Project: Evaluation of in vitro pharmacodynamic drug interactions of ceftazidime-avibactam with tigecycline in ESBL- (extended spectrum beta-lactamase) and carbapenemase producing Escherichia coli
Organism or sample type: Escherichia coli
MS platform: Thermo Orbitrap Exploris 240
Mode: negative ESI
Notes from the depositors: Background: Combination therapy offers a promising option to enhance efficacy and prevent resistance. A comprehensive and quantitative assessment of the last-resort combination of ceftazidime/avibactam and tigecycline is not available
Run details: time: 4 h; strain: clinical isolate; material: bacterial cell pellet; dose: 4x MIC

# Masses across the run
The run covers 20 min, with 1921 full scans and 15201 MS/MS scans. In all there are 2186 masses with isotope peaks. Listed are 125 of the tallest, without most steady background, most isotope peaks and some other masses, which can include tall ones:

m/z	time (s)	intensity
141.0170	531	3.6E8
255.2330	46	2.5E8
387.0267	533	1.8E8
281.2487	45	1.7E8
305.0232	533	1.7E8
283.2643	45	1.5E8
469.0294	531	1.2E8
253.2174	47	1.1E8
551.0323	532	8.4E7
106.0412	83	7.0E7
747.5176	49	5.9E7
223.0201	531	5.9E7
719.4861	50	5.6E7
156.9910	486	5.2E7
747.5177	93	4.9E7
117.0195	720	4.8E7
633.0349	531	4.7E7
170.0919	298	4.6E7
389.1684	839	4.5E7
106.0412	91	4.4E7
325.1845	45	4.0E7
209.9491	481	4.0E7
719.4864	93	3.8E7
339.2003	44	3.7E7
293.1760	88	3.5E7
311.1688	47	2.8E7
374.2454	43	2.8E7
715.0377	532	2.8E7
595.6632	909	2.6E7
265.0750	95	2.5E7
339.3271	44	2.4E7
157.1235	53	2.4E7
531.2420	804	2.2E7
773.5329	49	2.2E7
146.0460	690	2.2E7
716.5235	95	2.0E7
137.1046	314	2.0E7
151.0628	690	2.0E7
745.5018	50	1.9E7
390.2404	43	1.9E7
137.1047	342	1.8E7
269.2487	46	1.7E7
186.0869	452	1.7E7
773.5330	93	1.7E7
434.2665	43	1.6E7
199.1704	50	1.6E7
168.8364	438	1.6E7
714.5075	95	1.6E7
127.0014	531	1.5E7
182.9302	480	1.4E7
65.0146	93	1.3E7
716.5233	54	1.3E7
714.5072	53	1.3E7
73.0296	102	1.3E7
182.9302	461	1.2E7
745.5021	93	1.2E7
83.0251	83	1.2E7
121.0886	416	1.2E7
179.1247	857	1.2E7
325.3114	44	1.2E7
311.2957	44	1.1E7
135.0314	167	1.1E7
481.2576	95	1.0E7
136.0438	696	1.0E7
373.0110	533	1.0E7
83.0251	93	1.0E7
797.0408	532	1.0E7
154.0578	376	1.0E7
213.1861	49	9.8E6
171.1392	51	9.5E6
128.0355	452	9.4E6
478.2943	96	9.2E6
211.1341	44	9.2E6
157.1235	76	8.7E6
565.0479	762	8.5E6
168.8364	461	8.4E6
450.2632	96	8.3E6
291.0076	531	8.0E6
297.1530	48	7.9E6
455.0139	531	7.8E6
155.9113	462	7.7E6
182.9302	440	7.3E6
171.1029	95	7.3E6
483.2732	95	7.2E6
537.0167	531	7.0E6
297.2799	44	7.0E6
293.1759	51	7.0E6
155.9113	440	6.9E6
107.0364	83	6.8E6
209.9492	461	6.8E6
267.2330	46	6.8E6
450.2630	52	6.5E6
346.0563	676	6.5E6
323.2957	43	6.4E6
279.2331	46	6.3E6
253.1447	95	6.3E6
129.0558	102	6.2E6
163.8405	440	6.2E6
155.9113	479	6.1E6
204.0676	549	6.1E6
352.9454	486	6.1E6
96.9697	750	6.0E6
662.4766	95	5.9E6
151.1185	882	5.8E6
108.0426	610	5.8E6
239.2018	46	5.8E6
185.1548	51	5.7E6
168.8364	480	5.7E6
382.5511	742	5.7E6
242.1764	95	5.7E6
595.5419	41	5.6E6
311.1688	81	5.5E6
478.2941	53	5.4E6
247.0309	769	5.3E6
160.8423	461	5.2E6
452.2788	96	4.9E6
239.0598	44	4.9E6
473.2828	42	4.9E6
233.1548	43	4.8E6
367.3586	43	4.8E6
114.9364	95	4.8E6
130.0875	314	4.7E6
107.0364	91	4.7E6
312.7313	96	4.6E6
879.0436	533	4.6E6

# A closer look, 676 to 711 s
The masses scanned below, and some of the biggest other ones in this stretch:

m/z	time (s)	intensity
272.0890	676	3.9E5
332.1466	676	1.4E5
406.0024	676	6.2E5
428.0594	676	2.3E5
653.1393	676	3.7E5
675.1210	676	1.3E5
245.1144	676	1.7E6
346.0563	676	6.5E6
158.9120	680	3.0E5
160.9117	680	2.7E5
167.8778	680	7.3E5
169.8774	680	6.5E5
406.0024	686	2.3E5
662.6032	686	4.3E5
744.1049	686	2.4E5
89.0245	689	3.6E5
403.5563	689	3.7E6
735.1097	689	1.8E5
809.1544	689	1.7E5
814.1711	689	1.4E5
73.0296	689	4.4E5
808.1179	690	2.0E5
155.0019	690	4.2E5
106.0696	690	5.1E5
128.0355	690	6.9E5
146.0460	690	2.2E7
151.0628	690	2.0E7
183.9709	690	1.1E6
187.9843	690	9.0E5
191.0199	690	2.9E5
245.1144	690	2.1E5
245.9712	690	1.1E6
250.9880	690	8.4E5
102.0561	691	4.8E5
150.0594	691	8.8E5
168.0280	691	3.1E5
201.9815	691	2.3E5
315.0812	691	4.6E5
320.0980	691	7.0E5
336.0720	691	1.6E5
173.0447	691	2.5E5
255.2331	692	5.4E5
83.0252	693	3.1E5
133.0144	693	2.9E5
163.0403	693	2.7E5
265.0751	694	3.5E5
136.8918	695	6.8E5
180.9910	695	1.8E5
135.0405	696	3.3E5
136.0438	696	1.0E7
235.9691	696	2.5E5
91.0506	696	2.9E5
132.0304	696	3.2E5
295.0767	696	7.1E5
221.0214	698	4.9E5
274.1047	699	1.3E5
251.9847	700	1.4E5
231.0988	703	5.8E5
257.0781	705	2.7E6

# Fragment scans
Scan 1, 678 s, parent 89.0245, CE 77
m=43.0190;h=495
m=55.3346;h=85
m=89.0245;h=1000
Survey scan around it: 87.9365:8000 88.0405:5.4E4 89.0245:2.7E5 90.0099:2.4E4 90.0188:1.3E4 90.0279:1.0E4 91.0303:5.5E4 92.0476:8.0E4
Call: Mass differences fit CH2O2 to 43.0190. Ion formula C3H5O3-; adduct and structure open. A better scan would help confirm this. Confidence 0.98.

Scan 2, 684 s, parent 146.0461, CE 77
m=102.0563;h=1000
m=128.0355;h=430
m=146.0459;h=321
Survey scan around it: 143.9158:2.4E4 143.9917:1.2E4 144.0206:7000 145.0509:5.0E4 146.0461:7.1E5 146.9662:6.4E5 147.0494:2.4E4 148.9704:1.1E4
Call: C5H8NO4-; most likely C5H9NO4 as [M-H]-. No structure assigned. Confidence 0.96.
Possible structures for C5H9NO4 [M-H]- (probability): glutamic acid, NC(CCC(=O)O)C(=O)O, p=0.21 | threo-beta-Methylaspartic acid, CC(C(=O)O)C(N)C(=O)O, p=0.04 | something else, p=0.75

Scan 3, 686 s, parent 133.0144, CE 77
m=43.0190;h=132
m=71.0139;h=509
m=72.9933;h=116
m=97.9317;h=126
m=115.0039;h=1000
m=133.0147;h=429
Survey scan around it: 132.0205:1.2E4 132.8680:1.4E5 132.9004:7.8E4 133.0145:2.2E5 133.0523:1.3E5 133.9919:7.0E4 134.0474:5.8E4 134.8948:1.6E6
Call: Ion formula C4H5O5-; adduct and structure open. Confidence 1.00.

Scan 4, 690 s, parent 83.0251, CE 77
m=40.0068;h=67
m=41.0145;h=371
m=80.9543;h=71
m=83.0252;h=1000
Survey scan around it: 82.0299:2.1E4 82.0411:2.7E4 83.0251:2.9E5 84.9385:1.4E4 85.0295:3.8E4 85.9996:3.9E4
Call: Ion formula C3H3N2O-; adduct and structure open. Confidence 1.00.
Possible structures for C3H4N2O [M-H]- (probability): 1,3-Dihydroimidazol-2-one, O=c1[nH]cc[nH]1, p=0.28 | Cyanoacetamide, N#CCC(N)=O, p=0.05 | 4H-1,3-oxazol-5-imine, N=C1CN=CO1, p=0.03 | something else, p=0.64

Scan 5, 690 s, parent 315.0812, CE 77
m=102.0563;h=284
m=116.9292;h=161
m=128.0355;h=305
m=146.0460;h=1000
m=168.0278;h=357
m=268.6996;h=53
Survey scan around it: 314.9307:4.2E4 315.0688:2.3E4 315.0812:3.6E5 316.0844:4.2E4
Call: Appears at about the same time as scan 2, and together they fit one molecule, C5H9NO4, as [M-H]- there and [2M+Na-2H]- here. Going by this scan only: Formula: undetermined. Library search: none.

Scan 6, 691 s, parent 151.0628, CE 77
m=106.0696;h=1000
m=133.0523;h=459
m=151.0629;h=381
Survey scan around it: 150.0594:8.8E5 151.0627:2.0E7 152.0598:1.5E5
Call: Mass differences fit H2O to 133.0523. Ion formula probably C6H7N4O-. A better scan would help confirm this. Some main peaks are unassigned, so the spectrum may be mixed.

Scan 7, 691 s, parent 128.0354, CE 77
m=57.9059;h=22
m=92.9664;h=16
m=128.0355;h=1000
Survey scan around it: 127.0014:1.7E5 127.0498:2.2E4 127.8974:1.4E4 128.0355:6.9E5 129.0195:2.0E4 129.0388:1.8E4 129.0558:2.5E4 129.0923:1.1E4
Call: Appears at about the same time as scan 2, whose fragments include this mass, so it may be a piece formed before the scan. Going by this scan only: Ion formula C5H6NO3-; adduct and structure open. A better scan would help confirm this.

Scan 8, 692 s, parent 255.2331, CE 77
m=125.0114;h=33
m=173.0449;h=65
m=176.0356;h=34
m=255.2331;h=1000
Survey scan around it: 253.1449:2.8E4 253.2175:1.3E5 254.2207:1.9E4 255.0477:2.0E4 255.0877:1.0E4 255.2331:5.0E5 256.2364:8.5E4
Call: Ion formula probably C16H31O2-.

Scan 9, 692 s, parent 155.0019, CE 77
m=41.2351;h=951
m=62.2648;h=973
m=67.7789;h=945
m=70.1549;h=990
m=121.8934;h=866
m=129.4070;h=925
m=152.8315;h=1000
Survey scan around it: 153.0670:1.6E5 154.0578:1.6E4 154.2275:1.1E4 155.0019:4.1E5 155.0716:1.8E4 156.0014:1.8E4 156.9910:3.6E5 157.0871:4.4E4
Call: Ion formula probably C3H7O5S-. A better scan would help confirm this. Some main peaks are unassigned, so the spectrum may be mixed.

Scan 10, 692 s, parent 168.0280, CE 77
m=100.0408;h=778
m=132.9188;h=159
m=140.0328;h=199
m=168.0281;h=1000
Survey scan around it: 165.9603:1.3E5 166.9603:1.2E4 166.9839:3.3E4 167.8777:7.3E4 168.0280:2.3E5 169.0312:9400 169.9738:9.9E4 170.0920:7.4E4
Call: Elutes with scan 2, and the two masses fit one molecule, C5H9NO4, as [M-H]- there and [M+Na-2H]- here. Without that clue: Mass differences fit CO to 140.0328. Likely salt cluster ion: C5H7NO4Na-. A better scan would help confirm this. Confidence 0.92.

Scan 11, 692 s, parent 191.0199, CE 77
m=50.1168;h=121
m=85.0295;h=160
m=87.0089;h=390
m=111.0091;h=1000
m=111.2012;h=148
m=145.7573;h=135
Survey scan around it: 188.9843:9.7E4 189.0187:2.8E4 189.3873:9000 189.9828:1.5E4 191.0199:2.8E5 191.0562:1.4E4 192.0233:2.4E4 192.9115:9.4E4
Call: Tentatively Citric acid, O=C(O)CC(O)(CC(=O)O)C(=O)O or a related isomer (C6H8O7, [M-H]-). Confidence 0.65.
Possible structures for C6H8O7 [M-H]- (probability): Citric acid, O=C(O)CC(O)(CC(=O)O)C(=O)O, p=0.34 | 2-(dioxiran-3-ylmethyl)-2-hydroxybutanedioic acid, O=C(O)CC(O)(CC1OO1)C(=O)O, p=0.07 | 2-[(3R)-3,5,5-trihydroxy-2-oxooxolan-3-yl]acetic acid, O=C(O)CC1(O)CC(O)(O)OC1=O, p=0.06 | 2-(1-hydroperoxyethenyl)-2-hydroxybutanedioic acid, C=C(OO)C(O)(CC(=O)O)C(=O)O, p=0.03 | something else, p=0.50

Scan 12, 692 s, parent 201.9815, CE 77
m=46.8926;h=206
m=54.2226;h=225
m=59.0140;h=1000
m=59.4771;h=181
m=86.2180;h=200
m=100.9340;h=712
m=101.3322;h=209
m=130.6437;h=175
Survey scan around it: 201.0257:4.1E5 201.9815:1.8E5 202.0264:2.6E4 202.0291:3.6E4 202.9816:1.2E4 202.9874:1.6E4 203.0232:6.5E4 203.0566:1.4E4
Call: Reads as inorganic or metal-containing ion. A better scan would help confirm this. Confidence 0.78.

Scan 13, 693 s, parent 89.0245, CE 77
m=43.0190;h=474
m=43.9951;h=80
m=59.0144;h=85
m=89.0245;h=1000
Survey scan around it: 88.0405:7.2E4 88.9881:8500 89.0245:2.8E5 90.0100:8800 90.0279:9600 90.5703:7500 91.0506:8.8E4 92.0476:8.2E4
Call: Ion formula C3H5O3-; adduct and structure open. Confidence 1.00.

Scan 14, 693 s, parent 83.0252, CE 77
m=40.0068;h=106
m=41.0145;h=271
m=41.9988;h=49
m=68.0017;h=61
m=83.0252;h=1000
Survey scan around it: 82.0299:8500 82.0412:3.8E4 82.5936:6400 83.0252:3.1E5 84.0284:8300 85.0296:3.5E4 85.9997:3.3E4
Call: C3H3N2O-; most likely C3H4N2O as [M-H]-. No structure assigned. Confidence 0.98.
Possible structures for C3H4N2O [M-H]- (probability): N-cyanoacetamide, CC(=O)NC#N, p=0.43 | something else, p=0.57

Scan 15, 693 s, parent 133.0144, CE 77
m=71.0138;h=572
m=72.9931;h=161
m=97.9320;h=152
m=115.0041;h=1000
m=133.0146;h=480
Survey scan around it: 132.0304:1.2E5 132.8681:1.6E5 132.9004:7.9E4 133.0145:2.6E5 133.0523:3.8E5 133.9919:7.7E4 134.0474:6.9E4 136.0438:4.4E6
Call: Ion formula C4H5O5-; adduct and structure open. Confidence 1.00.

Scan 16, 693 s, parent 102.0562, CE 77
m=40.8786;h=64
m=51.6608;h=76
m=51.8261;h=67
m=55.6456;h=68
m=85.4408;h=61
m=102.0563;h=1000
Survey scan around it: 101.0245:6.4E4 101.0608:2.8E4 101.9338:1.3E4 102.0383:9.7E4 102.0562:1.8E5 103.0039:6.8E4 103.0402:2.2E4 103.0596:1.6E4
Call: Comes out with scan 2, whose fragments include this mass, so it may be a piece formed before the scan. Going by this scan only: Ion formula C4H8NO2-; adduct and structure open. A better scan would help confirm this.

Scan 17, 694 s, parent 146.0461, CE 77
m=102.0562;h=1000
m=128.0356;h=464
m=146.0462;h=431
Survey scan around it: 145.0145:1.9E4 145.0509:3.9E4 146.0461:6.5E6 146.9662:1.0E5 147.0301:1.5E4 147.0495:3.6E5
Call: glutamic acid, NC(CCC(=O)O)C(=O)O; C5H9NO4, [M-H]-. No standard was run. Confidence 0.96. Likely class: Carboxylic acids and derivatives.
Possible structures for C5H9NO4 [M-H]- (probability): glutamic acid, NC(CCC(=O)O)C(=O)O, p=0.96 | something else, p=0.04

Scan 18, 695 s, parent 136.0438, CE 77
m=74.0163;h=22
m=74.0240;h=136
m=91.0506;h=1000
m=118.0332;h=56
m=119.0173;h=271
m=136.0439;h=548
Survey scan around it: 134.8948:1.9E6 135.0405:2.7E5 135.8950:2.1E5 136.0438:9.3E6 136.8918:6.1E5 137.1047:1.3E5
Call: Mass differences fit NH3 to 119.0173. Ion formula probably C4H10NO2S-. Some main peaks are unassigned, so the spectrum may be mixed.

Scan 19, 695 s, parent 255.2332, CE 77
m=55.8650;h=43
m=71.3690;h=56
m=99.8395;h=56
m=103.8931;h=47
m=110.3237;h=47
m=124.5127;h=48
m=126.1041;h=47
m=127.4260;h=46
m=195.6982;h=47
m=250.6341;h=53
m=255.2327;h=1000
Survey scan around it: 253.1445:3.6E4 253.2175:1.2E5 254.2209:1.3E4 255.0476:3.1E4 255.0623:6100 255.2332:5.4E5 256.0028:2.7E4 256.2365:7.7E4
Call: Ion formula C16H31O2-; adduct and structure open. A better scan would help confirm this.

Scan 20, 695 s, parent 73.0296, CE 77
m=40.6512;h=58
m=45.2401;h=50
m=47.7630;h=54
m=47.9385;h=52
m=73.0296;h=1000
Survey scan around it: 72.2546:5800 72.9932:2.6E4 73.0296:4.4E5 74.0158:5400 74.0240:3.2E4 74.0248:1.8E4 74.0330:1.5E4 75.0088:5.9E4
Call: Ion formula probably C3H5O2-. A better scan would help confirm this.

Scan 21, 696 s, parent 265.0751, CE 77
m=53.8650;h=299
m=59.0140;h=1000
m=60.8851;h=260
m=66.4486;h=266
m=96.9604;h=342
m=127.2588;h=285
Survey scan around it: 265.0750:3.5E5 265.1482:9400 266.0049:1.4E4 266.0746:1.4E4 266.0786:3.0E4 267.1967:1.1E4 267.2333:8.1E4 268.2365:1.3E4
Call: Ion formula probably C10H17O6S-. A better scan would help confirm this. Confidence 0.85.

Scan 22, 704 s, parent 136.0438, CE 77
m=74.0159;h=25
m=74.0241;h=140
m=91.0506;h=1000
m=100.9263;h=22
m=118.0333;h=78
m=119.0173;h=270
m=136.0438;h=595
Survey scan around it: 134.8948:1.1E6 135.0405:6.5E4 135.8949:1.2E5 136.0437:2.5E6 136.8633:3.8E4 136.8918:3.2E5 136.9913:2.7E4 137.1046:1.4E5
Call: Mass differences fit NH3 to 119.0173. Ion formula probably C4H10NO2S-.

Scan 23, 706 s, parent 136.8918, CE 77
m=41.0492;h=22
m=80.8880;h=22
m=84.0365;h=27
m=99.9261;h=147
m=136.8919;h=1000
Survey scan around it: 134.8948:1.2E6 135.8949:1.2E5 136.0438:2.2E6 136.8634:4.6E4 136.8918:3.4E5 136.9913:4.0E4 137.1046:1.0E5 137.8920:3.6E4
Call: Reads as inorganic or metal-containing ion. Confidence 0.65.

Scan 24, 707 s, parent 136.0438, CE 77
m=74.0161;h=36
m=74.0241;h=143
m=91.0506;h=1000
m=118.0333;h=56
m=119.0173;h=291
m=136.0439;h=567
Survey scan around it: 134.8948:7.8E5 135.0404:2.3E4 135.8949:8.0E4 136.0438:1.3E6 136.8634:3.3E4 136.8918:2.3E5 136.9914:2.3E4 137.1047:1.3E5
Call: Mass differences fit NH3 to 119.0173. Ion formula probably C4H10NO2S-.

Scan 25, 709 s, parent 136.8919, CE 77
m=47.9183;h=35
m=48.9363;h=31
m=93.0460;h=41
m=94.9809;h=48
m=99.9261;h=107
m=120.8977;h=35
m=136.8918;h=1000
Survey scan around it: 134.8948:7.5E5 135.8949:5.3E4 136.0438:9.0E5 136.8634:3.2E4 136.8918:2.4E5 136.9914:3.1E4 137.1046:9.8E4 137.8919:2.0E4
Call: Reads as inorganic or metal-containing ion. Confidence 0.65.

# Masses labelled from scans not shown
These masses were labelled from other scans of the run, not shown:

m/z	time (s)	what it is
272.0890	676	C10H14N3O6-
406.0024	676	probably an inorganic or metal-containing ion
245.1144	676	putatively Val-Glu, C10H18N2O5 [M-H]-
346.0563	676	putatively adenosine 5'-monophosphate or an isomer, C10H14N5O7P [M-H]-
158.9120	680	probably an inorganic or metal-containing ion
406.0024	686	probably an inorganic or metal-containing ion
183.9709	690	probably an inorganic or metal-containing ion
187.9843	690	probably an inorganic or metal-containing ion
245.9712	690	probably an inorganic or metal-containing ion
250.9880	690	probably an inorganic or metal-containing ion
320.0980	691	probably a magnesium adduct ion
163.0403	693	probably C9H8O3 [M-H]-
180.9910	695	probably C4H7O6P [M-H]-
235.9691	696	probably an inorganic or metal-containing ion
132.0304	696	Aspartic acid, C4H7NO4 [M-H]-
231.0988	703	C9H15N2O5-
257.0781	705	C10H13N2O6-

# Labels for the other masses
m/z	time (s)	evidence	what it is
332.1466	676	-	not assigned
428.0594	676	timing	probably [M-H+CH3COONa]- of the molecule that gives 346.0563 (putatively adenosine 5'-monophosphate or an isomer)
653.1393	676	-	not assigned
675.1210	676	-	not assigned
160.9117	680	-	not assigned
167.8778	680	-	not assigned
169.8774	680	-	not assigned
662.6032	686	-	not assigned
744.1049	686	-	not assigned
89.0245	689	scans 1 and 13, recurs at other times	probably C3H5O3- (perhaps background, or a peak's tail)
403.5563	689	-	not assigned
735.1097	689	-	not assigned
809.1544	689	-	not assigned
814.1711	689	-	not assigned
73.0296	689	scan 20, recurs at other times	tentatively C3H5O2- (perhaps background, or a peak's tail)
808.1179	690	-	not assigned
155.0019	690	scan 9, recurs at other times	tentatively C3H7O5S- (the spectrum may be mixed) (perhaps background, or a peak's tail)
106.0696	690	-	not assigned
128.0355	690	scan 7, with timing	C5H6NO3-, probably an in-source fragment of the molecule that gives 146.0460 (glutamic acid)
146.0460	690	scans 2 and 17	glutamic acid, C5H9NO4 [M-H]-
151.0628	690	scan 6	tentatively C6H7N4O- (the spectrum may be mixed)
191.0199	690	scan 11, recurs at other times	tentatively Citric acid or an isomer, C6H8O7 [M-H]- (perhaps background, or a peak's tail)
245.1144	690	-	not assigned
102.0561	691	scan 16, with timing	C4H8NO2-, probably an in-source fragment of the molecule that gives 146.0460 (glutamic acid)
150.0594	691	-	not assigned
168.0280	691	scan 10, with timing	probably [M+Na-2H]- of the molecule that gives 146.0460 (glutamic acid)
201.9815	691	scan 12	probably an inorganic or metal-containing ion
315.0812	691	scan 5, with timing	probably [2M+Na-2H]- of the molecule that gives 146.0460 (glutamic acid)
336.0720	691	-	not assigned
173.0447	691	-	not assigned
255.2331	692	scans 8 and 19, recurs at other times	tentatively C16H31O2- (perhaps background, or a peak's tail)
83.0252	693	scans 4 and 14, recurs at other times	probably C3H4N2O [M-H]- (perhaps background, or a peak's tail)
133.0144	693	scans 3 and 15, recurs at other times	C4H5O5- (perhaps background, or a peak's tail)
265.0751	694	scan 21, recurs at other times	tentatively C10H17O6S- (perhaps background, or a peak's tail)
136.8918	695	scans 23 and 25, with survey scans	probably an isotope peak of 134.8948
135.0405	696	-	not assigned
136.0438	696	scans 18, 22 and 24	tentatively C4H10NO2S- (the spectrum may be mixed)
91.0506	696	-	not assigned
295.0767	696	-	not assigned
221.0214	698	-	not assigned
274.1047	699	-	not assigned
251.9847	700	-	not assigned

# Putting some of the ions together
- At 676 s, 2 masses probably come from one molecule, putatively adenosine 5'-monophosphate or an isomer (C10H14N5O7P): 346.0563 [M-H]- and 428.0594 [M-H+CH3COONa]-.
- At 690 s, 5 masses probably come from one molecule, glutamic acid (C5H9NO4): 146.0460 [M-H]-, 168.0280 [M+Na-2H]-, 315.0812 [2M+Na-2H]-, 102.0561 fragment and 128.0355 fragment.